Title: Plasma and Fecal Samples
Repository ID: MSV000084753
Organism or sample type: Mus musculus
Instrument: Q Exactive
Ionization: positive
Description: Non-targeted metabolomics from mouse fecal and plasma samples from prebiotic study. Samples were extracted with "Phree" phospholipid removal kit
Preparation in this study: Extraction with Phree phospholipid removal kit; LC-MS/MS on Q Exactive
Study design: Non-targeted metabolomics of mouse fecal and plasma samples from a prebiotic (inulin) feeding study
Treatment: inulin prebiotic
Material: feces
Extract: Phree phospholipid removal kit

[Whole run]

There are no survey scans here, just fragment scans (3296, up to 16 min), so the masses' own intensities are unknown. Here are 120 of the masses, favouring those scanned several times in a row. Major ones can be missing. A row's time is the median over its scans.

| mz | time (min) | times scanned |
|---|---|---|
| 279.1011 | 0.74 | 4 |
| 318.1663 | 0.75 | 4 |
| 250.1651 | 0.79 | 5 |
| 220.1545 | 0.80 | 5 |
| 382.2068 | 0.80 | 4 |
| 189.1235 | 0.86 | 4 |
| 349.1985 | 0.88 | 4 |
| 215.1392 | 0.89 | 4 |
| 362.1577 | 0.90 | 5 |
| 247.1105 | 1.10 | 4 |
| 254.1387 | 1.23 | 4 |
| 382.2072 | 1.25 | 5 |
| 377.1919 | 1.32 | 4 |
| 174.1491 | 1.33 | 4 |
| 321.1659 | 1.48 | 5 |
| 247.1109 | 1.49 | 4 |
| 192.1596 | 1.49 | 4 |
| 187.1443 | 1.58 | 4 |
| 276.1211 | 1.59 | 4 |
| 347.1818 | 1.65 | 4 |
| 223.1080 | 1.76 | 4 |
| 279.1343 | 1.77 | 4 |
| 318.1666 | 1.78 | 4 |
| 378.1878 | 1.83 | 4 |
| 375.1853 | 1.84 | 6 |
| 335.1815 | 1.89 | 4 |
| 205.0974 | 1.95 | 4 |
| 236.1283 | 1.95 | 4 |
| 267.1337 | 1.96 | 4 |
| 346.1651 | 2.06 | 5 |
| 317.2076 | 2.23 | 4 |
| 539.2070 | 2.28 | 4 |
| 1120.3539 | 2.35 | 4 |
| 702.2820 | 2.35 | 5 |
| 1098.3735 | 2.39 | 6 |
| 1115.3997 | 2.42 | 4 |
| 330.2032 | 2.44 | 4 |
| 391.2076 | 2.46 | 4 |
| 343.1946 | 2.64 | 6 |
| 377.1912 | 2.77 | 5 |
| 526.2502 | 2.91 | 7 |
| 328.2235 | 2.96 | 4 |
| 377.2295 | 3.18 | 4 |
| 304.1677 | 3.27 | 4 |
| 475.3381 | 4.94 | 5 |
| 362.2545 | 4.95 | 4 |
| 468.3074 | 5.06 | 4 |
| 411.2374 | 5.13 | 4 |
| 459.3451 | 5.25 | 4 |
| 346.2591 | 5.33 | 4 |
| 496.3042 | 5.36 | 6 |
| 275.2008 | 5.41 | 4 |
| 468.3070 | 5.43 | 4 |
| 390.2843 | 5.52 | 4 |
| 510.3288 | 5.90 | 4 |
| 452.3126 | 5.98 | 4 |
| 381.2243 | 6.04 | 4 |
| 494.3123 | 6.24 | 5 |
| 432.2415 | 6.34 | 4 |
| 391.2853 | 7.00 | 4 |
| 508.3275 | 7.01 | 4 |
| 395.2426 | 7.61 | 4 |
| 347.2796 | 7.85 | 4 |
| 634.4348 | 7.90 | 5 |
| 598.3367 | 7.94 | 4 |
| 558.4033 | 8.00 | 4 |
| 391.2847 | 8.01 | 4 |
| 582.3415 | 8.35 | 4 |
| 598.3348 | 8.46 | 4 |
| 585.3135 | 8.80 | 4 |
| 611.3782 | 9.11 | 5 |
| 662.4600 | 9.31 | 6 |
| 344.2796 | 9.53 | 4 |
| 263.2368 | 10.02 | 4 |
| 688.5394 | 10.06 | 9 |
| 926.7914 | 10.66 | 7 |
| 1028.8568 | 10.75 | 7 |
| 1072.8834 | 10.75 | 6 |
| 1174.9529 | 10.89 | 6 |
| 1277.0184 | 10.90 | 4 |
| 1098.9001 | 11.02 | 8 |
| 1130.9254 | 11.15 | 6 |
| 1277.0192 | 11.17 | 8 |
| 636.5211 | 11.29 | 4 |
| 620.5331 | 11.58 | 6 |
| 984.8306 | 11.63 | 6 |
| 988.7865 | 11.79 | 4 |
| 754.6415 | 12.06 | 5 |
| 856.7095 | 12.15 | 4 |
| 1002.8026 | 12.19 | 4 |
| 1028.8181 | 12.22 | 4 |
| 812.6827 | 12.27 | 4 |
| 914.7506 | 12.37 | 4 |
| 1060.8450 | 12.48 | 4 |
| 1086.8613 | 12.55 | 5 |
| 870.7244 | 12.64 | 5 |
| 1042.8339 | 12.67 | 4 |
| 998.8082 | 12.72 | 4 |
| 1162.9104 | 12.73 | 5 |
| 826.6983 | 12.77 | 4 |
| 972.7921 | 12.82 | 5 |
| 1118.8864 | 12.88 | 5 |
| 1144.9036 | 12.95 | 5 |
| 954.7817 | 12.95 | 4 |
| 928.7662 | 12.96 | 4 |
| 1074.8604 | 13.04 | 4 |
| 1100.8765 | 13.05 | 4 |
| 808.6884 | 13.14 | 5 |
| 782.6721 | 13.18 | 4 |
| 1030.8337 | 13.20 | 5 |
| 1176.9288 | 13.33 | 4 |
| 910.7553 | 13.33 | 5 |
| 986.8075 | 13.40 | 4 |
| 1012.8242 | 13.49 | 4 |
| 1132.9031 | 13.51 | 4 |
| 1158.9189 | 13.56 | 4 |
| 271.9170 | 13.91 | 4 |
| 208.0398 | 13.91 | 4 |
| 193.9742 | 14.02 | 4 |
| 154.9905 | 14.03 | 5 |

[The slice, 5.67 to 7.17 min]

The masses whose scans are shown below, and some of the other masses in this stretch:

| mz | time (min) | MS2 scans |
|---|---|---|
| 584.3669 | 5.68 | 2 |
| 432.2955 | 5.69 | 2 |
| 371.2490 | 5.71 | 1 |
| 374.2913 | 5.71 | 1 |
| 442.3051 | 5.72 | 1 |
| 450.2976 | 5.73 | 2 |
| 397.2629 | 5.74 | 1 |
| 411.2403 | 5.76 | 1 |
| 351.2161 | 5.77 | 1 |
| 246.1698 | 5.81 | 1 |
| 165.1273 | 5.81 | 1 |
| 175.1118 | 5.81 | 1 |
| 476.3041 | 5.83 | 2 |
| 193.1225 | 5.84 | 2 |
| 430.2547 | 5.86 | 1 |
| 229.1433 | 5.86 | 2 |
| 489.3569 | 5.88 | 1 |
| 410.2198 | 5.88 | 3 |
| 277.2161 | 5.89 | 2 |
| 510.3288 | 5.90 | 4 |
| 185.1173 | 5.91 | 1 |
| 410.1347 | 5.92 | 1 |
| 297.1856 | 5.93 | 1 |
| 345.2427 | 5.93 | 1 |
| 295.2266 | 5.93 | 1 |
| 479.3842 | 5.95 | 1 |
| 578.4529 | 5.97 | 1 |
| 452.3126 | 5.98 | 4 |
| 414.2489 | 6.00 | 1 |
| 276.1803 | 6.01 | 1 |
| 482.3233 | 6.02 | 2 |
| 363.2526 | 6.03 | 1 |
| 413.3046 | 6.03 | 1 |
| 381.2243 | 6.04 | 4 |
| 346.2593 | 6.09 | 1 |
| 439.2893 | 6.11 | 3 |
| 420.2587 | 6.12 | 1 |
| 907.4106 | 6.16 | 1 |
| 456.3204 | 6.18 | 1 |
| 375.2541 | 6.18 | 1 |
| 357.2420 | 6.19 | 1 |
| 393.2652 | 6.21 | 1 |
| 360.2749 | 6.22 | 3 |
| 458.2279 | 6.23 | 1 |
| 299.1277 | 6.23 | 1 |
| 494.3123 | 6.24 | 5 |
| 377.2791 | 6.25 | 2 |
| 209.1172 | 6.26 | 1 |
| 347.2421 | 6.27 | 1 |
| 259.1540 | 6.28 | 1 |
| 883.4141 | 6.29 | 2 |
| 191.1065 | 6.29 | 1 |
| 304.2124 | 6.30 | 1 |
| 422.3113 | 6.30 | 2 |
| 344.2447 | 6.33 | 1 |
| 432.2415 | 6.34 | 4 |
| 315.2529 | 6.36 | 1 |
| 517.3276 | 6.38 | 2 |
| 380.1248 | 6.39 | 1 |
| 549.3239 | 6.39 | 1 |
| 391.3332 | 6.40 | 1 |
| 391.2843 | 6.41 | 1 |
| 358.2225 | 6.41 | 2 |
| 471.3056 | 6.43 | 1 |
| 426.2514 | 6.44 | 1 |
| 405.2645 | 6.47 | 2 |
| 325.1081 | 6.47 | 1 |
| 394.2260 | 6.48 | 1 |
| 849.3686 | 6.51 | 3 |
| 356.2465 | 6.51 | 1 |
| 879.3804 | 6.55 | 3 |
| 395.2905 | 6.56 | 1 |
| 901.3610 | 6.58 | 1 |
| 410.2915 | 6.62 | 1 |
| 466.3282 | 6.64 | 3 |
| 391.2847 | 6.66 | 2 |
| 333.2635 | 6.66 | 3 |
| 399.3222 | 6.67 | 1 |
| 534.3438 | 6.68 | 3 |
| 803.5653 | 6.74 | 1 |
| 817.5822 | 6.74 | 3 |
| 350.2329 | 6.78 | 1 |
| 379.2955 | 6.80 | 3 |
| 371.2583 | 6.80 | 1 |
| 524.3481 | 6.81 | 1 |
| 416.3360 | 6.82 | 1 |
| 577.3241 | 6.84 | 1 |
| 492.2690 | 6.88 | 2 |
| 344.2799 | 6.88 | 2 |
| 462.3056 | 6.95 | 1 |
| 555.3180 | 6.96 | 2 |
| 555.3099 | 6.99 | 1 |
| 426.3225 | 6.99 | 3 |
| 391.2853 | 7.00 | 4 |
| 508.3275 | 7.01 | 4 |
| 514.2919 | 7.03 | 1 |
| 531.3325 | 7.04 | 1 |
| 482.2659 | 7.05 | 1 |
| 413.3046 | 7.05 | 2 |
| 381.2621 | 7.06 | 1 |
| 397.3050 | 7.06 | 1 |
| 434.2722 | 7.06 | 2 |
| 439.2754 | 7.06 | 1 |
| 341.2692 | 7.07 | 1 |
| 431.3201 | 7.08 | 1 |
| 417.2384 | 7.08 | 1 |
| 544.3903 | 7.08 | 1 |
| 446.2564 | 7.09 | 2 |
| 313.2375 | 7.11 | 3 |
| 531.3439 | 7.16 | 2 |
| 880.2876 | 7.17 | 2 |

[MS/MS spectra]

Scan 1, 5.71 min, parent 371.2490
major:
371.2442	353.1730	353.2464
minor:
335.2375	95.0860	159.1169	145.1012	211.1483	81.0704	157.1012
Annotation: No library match. No confident formula. By mass alone: 159.1169 C12H15+, 157.1012 C12H13+, 145.1012 C11H13+, 95.0860 C7H11+, 81.0704 C6H9+.

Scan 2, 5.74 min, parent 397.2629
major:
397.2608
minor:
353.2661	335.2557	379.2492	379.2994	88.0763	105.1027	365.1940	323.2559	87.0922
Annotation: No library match. No confident formula. By mass alone: 105.1027 C4H13N2O+, 88.0763 C4H10NO+, 87.0922 C4H11N2+.

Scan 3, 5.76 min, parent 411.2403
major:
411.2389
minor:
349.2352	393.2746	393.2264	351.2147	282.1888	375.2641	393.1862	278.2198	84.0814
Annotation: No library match. No confident formula. Mass differences fit HCl to 375.2641. By mass alone: 84.0814 C5H10N+. Often a marker: 84.0814 (lysine or pipecolate immonium); isomers are possible.

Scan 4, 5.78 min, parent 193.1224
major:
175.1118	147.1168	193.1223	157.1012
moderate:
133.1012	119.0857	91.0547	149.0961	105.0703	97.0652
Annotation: Composition C12H17O2+; not identified further. Possibly formed in the source. (p = 1.00).
Fragment ions:
- 91.0547 C7H7+
- 97.0652 C6H9O+ loss of C6H8O
- 105.0703 C8H9+ loss of C4H8O2
- 119.0857 C9H11+ loss of C3H6O2
- 133.1012 C10H13+ loss of C2H4O2
- 147.1168 C11H15+ loss of CH2O2
- 149.0961 C10H13O+ loss of C2H4O
- 157.1012 C12H13+ loss of 2 H2O
- 175.1118 C12H15O+ loss of H2O
- 193.1223 C12H17O2+ (precursor)

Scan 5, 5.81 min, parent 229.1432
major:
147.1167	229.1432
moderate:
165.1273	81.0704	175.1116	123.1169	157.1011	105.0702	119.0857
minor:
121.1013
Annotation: C12H20O4, [M+H]+: FA 12:2;O2 or an isomer (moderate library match).
Fragment ions:
- 81.0704 C6H9+
- 105.0702 C8H9+
- 119.0857 C9H11+
- 121.1013 C9H13+
- 123.1169 C9H15+
- 147.1167 C11H15+
- 157.1011 C12H13+
- 165.1273 C11H17O+ loss of CH2O2 + H2O
- 175.1116 C12H15O+ loss of 3 H2O
- 229.1432 C12H21O4+ (precursor)

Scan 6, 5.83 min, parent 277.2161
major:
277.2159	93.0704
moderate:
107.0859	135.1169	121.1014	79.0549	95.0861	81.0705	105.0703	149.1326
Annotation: Composition C18H29O2+; not identified further. (p = 1.00).
Fragment ions:
- 79.0549 C6H7+
- 81.0705 C6H9+
- 93.0704 C7H9+
- 95.0861 C7H11+
- 105.0703 C8H9+
- 107.0859 C8H11+
- 121.1014 C9H13+
- 135.1169 C10H15+
- 149.1326 C11H17+
- 277.2159 C18H29O2+ (precursor)

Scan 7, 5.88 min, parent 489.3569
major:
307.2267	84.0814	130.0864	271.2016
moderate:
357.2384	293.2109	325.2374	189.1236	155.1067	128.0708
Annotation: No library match. No confident formula. By mass alone: 84.0814 C5H10N+. Often a marker: 84.0814 (lysine or pipecolate immonium); isomers are possible.

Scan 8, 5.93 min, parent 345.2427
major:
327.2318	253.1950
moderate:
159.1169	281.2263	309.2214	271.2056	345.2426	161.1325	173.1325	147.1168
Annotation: Level 3: related to the [M+H-H2O]+ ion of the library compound, CC1(C(=O)O)CCCC2(C)C1CCC13CC(CCC21)C1(CO)OC31, with +C2H4 (+28.0313 Da). That gives C22H33O3+. The formula is firmer than the structure.
Fragment ions:
- 147.1168 C11H15+
- 159.1169 C12H15+
- 161.1325 C12H17+
- 173.1325 C13H17+
- 253.1950 C19H25+ loss of C3H8O3
- 271.2056 C19H27O+ loss of C3H6O2
- 281.2263 C21H29+ loss of CH2O2 + H2O
- 309.2214 C22H29O+ loss of 2 H2O
- 327.2318 C22H31O2+ loss of H2O
- 345.2426 C22H33O3+ (precursor)

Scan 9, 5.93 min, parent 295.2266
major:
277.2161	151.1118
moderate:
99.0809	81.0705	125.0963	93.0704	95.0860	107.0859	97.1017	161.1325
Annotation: Composition C18H31O3+; not identified further. (p = 1.00).
Fragment ions:
- 81.0705 C6H9+
- 93.0704 C7H9+
- 95.0860 C7H11+
- 97.1017 C7H13+
- 99.0809 C6H11O+
- 107.0859 C8H11+
- 125.0963 C8H13O+
- 151.1118 C10H15O+
- 161.1325 C12H17+
- 277.2161 C18H29O2+ loss of H2O

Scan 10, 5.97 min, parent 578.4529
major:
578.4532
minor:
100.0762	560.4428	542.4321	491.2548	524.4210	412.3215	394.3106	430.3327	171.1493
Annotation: Likely N-acetyl-spermidine-CA, CC(=O)NCCCCNCCCNC(=O)CCC(C)C1CCC2C3C(O)CC4CC(O)CCC4(C)C3CC(O)C12C or a close isomer (C33H59N3O5, [M+H]+). (p = 0.83).
Fragment ions:
- 100.0762 C5H10NO+
- 171.1493 C9H19N2O+
- 394.3106 C24H42O4+•
- 430.3327 C27H44NO3+
- 524.4210 C33H54N3O2+ loss of 3 H2O
- 542.4321 C33H56N3O3+ loss of 2 H2O
- 560.4428 C33H58N3O4+ loss of H2O
- 578.4532 C33H60N3O5+ (precursor)
Chance of each structure for C33H59N3O5 [M+H]+:
- N-acetyl-spermidine-CA, CC(=O)NCCCCNCCCNC(=O)CCC(C)C1CCC2C3C(O)CC4CC(O)CCC4(C)C3CC(O)C12C (24%)
- CC(=O)NCCCCNCCCNC(=O)CCC(C)C1CCC2C3C(O)C(O)C4CC(O)CCC4(C)C3CCC12C (6%)
- CC(=O)NCCCNCCCCNC(=O)CCC(C)C1CCC2C3C(O)CC4CC(O)CCC4(C)C3CC(O)C12C (in silico) (4%)
- not listed (66%)

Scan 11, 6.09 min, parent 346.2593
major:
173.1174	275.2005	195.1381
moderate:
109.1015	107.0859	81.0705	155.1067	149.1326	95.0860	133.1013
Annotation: Likely formula C18H32O5 ([M+NH4]+, ion C18H36NO5+). (p = 0.99).
Fragment ions:
- 81.0705 C6H9+
- 95.0860 C7H11+
- 107.0859 C8H11+
- 109.1015 C8H13+
- 133.1013 C10H13+
- 149.1326 C11H17+
- 155.1067 C9H15O2+
- 173.1174 C9H17O3+
- 275.2005 C18H27O2+

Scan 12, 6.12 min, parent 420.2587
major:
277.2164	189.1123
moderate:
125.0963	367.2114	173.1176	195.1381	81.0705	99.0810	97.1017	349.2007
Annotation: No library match. Formula candidates: C20H38NO8+, score 0.78. Top candidate: [M+NH4]+ of C20H34O8. Under C20H38NO8+: fragments: 367.2114 C20H31O6+, 349.2007 C20H29O5+, 277.2164 C18H29O2+, 195.1381 C12H19O2+, 189.1123 C9H17O4+, 173.1176 C9H17O3+, 125.0963 C8H13O+, 99.0810 C6H11O+, 97.1017 C7H13+, 81.0705 C6H9+.

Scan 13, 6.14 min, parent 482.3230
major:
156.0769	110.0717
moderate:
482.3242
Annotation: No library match. Formula candidates: C25H44N3O6+, score 0.68. Top candidate: [M+H]+ of C25H43N3O6. Under C25H44N3O6+: fragments: 156.0769 C6H10N3O2+, 110.0717 C5H8N3+.

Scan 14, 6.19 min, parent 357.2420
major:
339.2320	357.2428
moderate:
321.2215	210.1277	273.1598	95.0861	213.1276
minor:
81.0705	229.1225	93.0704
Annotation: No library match. No confident formula. Mass differences fit H2O to 339.2320, 2 H2O to 321.2215. By mass alone: 95.0861 C7H11+, 93.0704 C7H9+, 81.0705 C6H9+.

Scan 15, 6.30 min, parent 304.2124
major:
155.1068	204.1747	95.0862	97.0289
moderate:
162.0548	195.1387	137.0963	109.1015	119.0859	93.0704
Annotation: Ion formula probably C15H30NO5+. This scan alone may not settle the call. (p = 0.86).
Fragment ions:
- 93.0704 C7H9+
- 95.0862 C7H11+
- 97.0289 C5H5O2+
- 109.1015 C8H13+
- 119.0859 C9H11+
- 137.0963 C9H13O+
- 155.1068 C9H15O2+
- 195.1387 C12H19O2+
- 204.1747 C14H22N+

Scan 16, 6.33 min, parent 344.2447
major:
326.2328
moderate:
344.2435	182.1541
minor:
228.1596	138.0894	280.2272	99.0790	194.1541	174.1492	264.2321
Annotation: Likely formula C18H33NO5 ([M+H]+, ion C18H34NO5+). (p = 0.83).
Fragment ions:
- 174.1492 C9H20NO2+
- 182.1541 C11H20NO+
- 194.1541 C12H20NO+
- 228.1596 C12H22NO3+
- 264.2321 C17H30NO+ loss of CH4O4
- 280.2272 C17H30NO2+ loss of CH2O2 + H2O
- 326.2328 C18H32NO4+ loss of H2O
- 344.2435 C18H34NO5+ (precursor)

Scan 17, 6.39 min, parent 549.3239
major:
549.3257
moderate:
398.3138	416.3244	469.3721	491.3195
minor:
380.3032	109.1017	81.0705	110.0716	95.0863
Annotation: Ion formula probably C38H42N2Na+. This ion alone may not settle the call.

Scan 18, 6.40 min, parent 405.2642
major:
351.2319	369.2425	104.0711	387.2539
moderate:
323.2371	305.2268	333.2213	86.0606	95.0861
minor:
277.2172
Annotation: Likely formula C24H36O5 ([M+H]+, ion C24H37O5+). (p = 0.95). Likely class: Steroids and steroid derivatives.
Fragment ions:
- 95.0861 C7H11+
- 277.2172 C18H29O2+
- 305.2268 C23H29+
- 323.2371 C23H31O+
- 333.2213 C24H29O+
- 351.2319 C24H31O2+ loss of 3 H2O
- 369.2425 C24H33O3+ loss of 2 H2O
- 387.2539 C24H35O4+ loss of H2O
Chance of each structure for C24H36O5 [M+H]+:
- 3alpha,11-Dihydroxy-12-oxo-5beta-chol-9(11)-en-24-oic Acid, CC(CCC(=O)O)C1CCC2C3CCC4CC(O)CCC4(C)C3=C(O)C(=O)C12C (18%)
- 7beta-hydroxy-3,12-dioxo-5beta-cholan-24-oate, CC(CCC(=O)O)C1CCC2C3C(O)CC4CC(=O)CCC4(C)C3CC(=O)C12C (12%)
- not listed (70%)

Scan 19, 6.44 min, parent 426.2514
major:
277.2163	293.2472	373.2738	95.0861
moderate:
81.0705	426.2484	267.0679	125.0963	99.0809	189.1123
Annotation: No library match. No confident formula. By mass alone: 125.0963 C8H13O+, 99.0809 C6H11O+, 95.0861 C7H11+, 81.0705 C6H9+.

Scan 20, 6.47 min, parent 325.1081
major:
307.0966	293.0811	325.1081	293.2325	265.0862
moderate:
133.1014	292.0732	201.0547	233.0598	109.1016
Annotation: Ion formula probably C19H17O5+. This ion alone may not settle the call. (p = 0.83).
Fragment ions:
- 201.0547 C12H9O3+
- 233.0598 C16H9O2+ loss of C3H8O3
- 265.0862 C17H13O3+ loss of C2H4O2
- 292.0732 C18H12O4+•
- 293.0811 C18H13O4+ loss of CH4O
- 307.0966 C19H15O4+ loss of H2O
- 325.1081 C19H17O5+ (precursor)

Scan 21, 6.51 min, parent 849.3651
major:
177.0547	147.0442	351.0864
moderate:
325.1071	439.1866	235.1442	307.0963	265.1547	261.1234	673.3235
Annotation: Likely formula C47H52N4O11 ([M+H]+, ion C47H53N4O11+). (p = 0.84).
Fragment ions:
- 147.0442 C9H7O2+
- 177.0547 C10H9O3+
- 235.1442 C13H19N2O2+
- 261.1234 C14H17N2O3+
- 265.1547 C14H21N2O3+
- 307.0963 C19H15O4+
- 325.1071 C19H17O5+
- 439.1866 C24H27N2O6+
- 673.3235 C37H45N4O8+

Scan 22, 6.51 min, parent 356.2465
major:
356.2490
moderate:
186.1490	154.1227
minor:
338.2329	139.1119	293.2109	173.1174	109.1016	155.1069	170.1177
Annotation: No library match. No confident formula. By mass alone: 109.1016 C8H13+.

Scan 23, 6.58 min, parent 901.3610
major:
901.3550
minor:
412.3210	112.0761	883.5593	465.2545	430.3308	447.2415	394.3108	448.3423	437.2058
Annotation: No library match. No confident formula. By mass alone: 112.0761 C6H10NO+.

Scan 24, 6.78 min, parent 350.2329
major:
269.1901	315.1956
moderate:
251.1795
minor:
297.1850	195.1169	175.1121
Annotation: [M+NH4]+ of C20H28O4; a weak lead is CC(C)(O)c1ccc2c(c1)C(O)CC1C(C)(C(=O)O)CCCC21C or something close to it. (p = 0.63).
Fragment ions:
- 175.1121 C12H15O+
- 251.1795 C19H23+
- 269.1901 C19H25O+
- 297.1850 C20H25O2+ loss of 2 H2O + NH3
- 315.1956 C20H27O3+ loss of H2O + NH3
Chance of each structure for C20H28O4 [M+NH4]+:
- CC(C)(O)c1ccc2c(c1)C(O)CC1C(C)(C(=O)O)CCCC21C (27%)
- CC(CO)c1ccc2c(c1)C(O)CC1C(C)(C(=O)O)CCCC21C (12%)
- 1beta,7beta-Dihydroxydehydroabietic acid, CC(C)c1ccc2c(c1)C(O)CC1C(C)(C(=O)O)CCC(O)C21C (5%)
- CC(C)(O)c1ccc2c(c1)CCC1C(C)(C(=O)O)CCC(O)C21C (3%)
- CC(O)(CO)c1ccc2c(c1)CCC1C(C)(C(=O)O)CCCC21C (3%)
- not listed (50%)

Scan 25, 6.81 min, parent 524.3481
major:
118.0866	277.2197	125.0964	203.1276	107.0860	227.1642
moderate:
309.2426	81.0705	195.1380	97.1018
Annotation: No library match. No confident formula. By mass alone: 125.0964 C8H13O+, 118.0866 C5H12NO2+, 107.0860 C8H11+, 97.1018 C7H13+, 81.0705 C6H9+.

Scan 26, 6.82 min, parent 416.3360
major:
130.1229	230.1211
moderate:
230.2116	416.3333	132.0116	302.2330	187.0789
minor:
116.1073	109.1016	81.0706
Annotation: Ion formula probably C23H46NO5+. (p = 0.69).
Fragment ions:
- 81.0706 C6H9+
- 109.1016 C8H13+
- 116.1073 C6H14NO+
- 130.1229 C7H16NO+
- 230.2116 C13H28NO2+
- 302.2330 C16H32NO4+
- 416.3333 C23H46NO5+ (precursor)

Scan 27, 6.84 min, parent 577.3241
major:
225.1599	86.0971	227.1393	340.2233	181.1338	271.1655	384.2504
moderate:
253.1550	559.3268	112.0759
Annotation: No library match. No confident formula. By mass alone: 112.0759 C6H10NO+, 86.0971 C5H12N+. Often a marker: 86.0971 (leucine or isoleucine immonium); isomers are possible.

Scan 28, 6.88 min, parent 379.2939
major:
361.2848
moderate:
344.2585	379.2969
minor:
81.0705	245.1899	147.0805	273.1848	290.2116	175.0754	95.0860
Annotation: Likely formula C22H38N2O3 ([M+H]+, ion C22H39N2O3+). (p = 0.89).
Fragment ions:
- 81.0705 C6H9+
- 95.0860 C7H11+
- 147.0805 C10H11O+
- 175.0754 C11H11O2+
- 245.1899 C17H25O+
- 290.2116 C18H28NO2+ loss of C4H11NO
- 344.2585 C22H34NO2+ loss of H2O + NH3
- 361.2848 C22H37N2O2+ loss of H2O
- 379.2969 C22H39N2O3+ (precursor)

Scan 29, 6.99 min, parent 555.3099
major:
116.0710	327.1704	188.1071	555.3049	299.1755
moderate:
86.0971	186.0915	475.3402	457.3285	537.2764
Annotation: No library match. Formula candidates: C28H47N2O7S+, score 0.20. By mass alone: 116.0710 C5H10NO2+, 86.0971 C5H12N+. Often a marker: 86.0971 (leucine or isoleucine immonium); isomers are possible.

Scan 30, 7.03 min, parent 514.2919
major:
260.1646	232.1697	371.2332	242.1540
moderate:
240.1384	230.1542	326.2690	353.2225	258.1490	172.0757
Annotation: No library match. Formula candidates: C28H40N3O6+, score 0.14.

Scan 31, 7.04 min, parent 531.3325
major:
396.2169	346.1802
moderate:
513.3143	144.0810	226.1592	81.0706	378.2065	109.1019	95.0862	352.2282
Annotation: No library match. No confident formula. By mass alone: 144.0810 C10H10N+, 109.1019 C8H13+, 95.0862 C7H11+, 81.0706 C6H9+.

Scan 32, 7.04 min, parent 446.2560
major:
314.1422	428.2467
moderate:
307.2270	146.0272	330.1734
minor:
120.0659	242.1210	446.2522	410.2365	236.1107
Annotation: Likely formula C22H39NO6S ([M+H]+, ion C22H40NO6S+). (p = 0.89).
Fragment ions:
- 120.0659 C4H10NO3+
- 146.0272 C5H8NO2S+
- 236.1107 C13H18NOS+
- 242.1210 C12H20NO2S+
- 307.2270 C19H31O3+
- 314.1422 C15H24NO4S+
- 330.1734 C16H28NO4S+
- 410.2365 C22H36NO4S+ loss of 2 H2O
- 428.2467 C22H38NO5S+ loss of H2O

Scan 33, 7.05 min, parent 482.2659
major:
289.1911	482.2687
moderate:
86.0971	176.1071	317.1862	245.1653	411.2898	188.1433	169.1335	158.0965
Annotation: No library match. No confident formula. By mass alone: 158.0965 C11H12N+, 86.0971 C5H12N+. Often a marker: 86.0971 (leucine or isoleucine immonium); isomers are possible.

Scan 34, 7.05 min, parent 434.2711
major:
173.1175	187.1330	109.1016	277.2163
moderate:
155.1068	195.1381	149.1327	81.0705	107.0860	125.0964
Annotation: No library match. Formula candidates: C25H40NO3S+, score 0.33; C28H36NO3+, score 0.17. By mass alone: 149.1327 C11H17+, 125.0964 C8H13O+, 109.1016 C8H13+, 107.0860 C8H11+, 81.0705 C6H9+.

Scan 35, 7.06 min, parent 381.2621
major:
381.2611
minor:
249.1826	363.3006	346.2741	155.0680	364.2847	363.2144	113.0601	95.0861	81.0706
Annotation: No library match. No confident formula. By mass alone: 113.0601 C6H9O2+, 95.0861 C7H11+, 81.0706 C6H9+.

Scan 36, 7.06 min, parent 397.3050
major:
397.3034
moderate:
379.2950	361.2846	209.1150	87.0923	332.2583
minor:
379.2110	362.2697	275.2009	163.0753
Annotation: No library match. No confident formula. Mass differences fit H2O to 379.2950, H2O + NH3 to 362.2697, 2 H2O to 361.2846. By mass alone: 87.0923 C4H11N2+.

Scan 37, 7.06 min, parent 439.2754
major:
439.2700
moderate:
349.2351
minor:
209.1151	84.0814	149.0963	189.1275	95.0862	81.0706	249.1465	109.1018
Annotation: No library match. No confident formula. By mass alone: 109.1018 C8H13+, 95.0862 C7H11+, 84.0814 C5H10N+, 81.0706 C6H9+. Often a marker: 84.0814 (lysine or pipecolate immonium); isomers are possible.

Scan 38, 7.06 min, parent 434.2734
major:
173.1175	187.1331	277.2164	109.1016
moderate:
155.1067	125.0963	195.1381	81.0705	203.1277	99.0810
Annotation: Likely formula C21H36O8 ([M+NH4]+, ion C21H40NO8+). This scan alone may not settle the call. (p = 0.84).
Fragment ions:
- 81.0705 C6H9+
- 99.0810 C6H11O+
- 109.1016 C8H13+
- 125.0963 C8H13O+
- 155.1067 C9H15O2+
- 173.1175 C9H17O3+
- 187.1331 C10H19O3+
- 195.1381 C12H19O2+
- 203.1277 C10H19O4+
- 277.2164 C18H29O2+

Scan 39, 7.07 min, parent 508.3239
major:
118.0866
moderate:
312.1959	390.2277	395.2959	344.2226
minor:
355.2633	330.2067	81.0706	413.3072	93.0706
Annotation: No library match. No confident formula. By mass alone: 118.0866 C5H12NO2+, 93.0706 C7H9+, 81.0706 C6H9+.

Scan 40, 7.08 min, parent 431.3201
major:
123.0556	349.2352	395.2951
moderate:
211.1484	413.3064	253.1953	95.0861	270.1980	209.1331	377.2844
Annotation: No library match. No confident formula. By mass alone: 123.0556 C6H7N2O+, 95.0861 C7H11+.

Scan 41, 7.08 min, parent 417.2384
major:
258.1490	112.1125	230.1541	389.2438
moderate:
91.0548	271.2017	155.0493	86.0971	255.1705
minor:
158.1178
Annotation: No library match. Formula candidates: C23H33N2O5+, score 0.51. Top candidate: [M+H]+ of C23H32N2O5. Under C23H33N2O5+: fragments: 389.2438 C22H33N2O4+, 271.2017 C14H27N2O3+, 258.1490 C16H20NO2+, 255.1705 C13H23N2O3+, 230.1541 C15H20NO+, 158.1178 C8H16NO2+, 155.0493 C11H7O+, 112.1125 C7H14N+, 91.0548 C7H7+, 86.0971 C5H12N+. Mass differences fit CO to 389.2438.

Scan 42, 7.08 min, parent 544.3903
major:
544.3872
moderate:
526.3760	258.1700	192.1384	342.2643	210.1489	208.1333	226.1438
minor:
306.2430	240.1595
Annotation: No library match. No confident formula.

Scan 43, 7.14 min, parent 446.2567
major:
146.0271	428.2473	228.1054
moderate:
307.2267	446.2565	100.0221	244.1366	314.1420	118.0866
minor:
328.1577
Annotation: Likely formula C22H39NO6S ([M+H]+, ion C22H40NO6S+). This scan alone may not settle the call. (p = 0.70).
Fragment ions:
- 100.0221 C4H6NS+
- 118.0866 C5H12NO2+
- 146.0271 C5H8NO2S+
- 228.1054 C11H18NO2S+
- 244.1366 C12H22NO2S+
- 307.2267 C19H31O3+
- 314.1420 C15H24NO4S+
- 328.1577 C16H26NO4S+
- 428.2473 C22H38NO5S+ loss of H2O
- 446.2565 C22H40NO6S+ (precursor)

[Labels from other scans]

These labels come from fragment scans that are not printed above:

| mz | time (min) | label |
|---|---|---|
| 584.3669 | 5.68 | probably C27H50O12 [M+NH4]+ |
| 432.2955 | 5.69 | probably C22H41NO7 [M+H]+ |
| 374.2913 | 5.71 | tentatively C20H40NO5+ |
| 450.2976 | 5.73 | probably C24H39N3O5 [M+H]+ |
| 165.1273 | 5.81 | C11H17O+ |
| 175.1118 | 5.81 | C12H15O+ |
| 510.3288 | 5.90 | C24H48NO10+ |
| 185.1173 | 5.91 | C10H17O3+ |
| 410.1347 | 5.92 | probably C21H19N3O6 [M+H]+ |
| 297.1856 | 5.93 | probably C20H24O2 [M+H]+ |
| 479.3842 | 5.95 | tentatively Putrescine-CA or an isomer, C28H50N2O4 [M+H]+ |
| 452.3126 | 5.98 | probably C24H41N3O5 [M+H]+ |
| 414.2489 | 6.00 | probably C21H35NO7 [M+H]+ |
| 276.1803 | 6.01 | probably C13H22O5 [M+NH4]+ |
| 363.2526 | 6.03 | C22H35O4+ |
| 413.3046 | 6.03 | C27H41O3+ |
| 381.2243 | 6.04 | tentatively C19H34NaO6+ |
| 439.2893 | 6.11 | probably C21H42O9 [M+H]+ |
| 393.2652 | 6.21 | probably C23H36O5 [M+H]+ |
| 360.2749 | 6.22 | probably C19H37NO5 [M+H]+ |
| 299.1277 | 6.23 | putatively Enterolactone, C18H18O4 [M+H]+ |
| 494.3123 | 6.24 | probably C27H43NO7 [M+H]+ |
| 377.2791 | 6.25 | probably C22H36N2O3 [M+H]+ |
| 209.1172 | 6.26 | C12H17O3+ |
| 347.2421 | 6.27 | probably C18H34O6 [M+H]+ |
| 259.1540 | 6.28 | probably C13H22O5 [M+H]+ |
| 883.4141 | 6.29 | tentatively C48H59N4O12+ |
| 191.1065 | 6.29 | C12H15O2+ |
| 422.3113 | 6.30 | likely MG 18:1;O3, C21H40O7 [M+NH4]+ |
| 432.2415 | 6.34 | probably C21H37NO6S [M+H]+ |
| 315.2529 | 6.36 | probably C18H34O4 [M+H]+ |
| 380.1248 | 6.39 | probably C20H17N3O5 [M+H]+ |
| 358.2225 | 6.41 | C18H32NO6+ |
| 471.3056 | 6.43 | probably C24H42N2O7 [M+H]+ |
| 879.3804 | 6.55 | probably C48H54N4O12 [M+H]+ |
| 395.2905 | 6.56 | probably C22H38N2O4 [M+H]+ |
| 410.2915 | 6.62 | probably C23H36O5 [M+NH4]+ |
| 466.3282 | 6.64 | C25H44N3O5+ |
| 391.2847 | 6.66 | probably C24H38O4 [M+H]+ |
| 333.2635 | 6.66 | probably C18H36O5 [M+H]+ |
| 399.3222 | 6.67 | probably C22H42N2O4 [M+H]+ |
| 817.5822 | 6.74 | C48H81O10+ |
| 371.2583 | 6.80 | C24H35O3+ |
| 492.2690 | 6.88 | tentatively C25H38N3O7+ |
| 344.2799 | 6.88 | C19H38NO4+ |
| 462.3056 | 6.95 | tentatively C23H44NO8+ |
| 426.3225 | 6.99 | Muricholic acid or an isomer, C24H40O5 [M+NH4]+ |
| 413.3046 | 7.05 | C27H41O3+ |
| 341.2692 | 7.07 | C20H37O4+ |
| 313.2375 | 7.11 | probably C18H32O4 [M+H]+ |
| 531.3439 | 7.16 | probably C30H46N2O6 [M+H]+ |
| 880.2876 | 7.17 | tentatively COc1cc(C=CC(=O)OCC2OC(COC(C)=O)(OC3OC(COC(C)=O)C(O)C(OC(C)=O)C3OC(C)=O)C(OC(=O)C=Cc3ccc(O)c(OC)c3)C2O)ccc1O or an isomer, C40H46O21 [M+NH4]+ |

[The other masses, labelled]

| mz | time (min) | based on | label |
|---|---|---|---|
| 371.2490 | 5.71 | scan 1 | unassigned |
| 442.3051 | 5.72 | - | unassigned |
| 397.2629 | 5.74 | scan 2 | unassigned |
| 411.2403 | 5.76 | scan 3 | unassigned |
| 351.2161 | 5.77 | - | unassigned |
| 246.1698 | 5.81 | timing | probably [M+NH4]+ of the molecule that gives 229.1433 (tentatively FA 12:2;O2 or an isomer) |
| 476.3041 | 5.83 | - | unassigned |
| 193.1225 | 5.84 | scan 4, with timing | probably [M+H-2H2O]+ of the molecule that gives 229.1433 (tentatively FA 12:2;O2 or an isomer) |
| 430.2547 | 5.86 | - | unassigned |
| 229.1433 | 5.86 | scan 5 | tentatively FA 12:2;O2 or an isomer, C12H20O4 [M+H]+ |
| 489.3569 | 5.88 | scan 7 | unassigned |
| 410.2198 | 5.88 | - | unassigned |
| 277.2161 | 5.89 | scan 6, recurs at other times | C18H29O2+ (perhaps background, or a peak's tail) |
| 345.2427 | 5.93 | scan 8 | C22H33O3+ |
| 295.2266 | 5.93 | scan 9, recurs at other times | C18H31O3+ (perhaps background, or a peak's tail) |
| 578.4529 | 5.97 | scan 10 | likely N-acetyl-spermidine-CA or an isomer, C33H59N3O5 [M+H]+ |
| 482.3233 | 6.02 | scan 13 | unassigned |
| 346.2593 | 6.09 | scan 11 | probably C18H32O5 [M+NH4]+ |
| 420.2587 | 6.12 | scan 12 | unassigned |
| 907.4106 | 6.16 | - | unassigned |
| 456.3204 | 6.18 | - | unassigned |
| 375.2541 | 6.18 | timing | probably [M+H-H2O]+ of the molecule that gives 393.2652 (C23H36O5) |
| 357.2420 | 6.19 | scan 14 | unassigned |
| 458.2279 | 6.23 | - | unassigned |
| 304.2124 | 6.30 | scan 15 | tentatively C15H30NO5+ |
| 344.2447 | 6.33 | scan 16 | probably C18H33NO5 [M+H]+ |
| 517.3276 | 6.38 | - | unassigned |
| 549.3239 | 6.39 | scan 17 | tentatively C38H42N2Na+ |
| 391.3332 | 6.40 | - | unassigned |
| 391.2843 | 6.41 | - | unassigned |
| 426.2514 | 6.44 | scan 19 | unassigned |
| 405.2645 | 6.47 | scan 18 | probably C24H36O5 [M+H]+ |
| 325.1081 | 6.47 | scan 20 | tentatively C19H17O5+ |
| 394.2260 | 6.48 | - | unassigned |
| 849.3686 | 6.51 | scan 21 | probably C47H52N4O11 [M+H]+ |
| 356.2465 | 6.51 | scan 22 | unassigned |
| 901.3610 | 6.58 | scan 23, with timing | probably [M+Na]+ of the molecule that gives 879.3804 (C48H54N4O12) |
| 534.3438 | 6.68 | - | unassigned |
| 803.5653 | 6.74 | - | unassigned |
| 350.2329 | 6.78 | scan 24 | tentatively CC(C)(O)c1ccc2c(c1)C(O)CC1C(C)(C(=O)O)CCCC21C or an isomer, C20H28O4 [M+NH4]+ |
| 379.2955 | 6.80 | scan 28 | probably C22H38N2O3 [M+H]+ |
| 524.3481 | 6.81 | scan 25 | unassigned |
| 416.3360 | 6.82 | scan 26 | tentatively C23H46NO5+ |
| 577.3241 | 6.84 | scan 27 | unassigned |
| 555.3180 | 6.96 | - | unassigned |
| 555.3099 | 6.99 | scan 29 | unassigned |
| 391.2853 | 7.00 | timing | probably [M+H-H2O]+ of the molecule that gives 426.3225 (Muricholic acid or an isomer) |
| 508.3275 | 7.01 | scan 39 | unassigned |
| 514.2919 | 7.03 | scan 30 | unassigned |
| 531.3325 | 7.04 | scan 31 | unassigned |
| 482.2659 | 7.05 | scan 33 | unassigned |
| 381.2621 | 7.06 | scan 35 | unassigned |
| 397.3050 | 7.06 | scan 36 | unassigned |
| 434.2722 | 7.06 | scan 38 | probably C21H36O8 [M+NH4]+ |
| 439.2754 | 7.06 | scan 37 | unassigned |
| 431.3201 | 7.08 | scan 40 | unassigned |
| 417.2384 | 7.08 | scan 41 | unassigned |
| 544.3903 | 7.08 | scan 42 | unassigned |
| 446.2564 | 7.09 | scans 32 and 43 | probably C22H39NO6S [M+H]+ |

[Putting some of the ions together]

- At 5.86 min, 3 masses probably come from one molecule, tentatively FA 12:2;O2 or an isomer (C12H20O4): 229.1433 [M+H]+, 246.1698 [M+NH4]+ and 193.1225 [M+H-2H2O]+.
- At 6.21 min, 2 masses probably come from one molecule, C23H36O5: 393.2652 [M+H]+ and 375.2541 [M+H-H2O]+.
- At 6.55 min, 2 masses probably come from one molecule, C48H54N4O12: 879.3804 [M+H]+ and 901.3610 [M+Na]+.
- At 6.99 min, 2 masses probably come from one molecule, Muricholic acid or an isomer (C24H40O5): 426.3225 [M+NH4]+ and 391.2853 [M+H-H2O]+.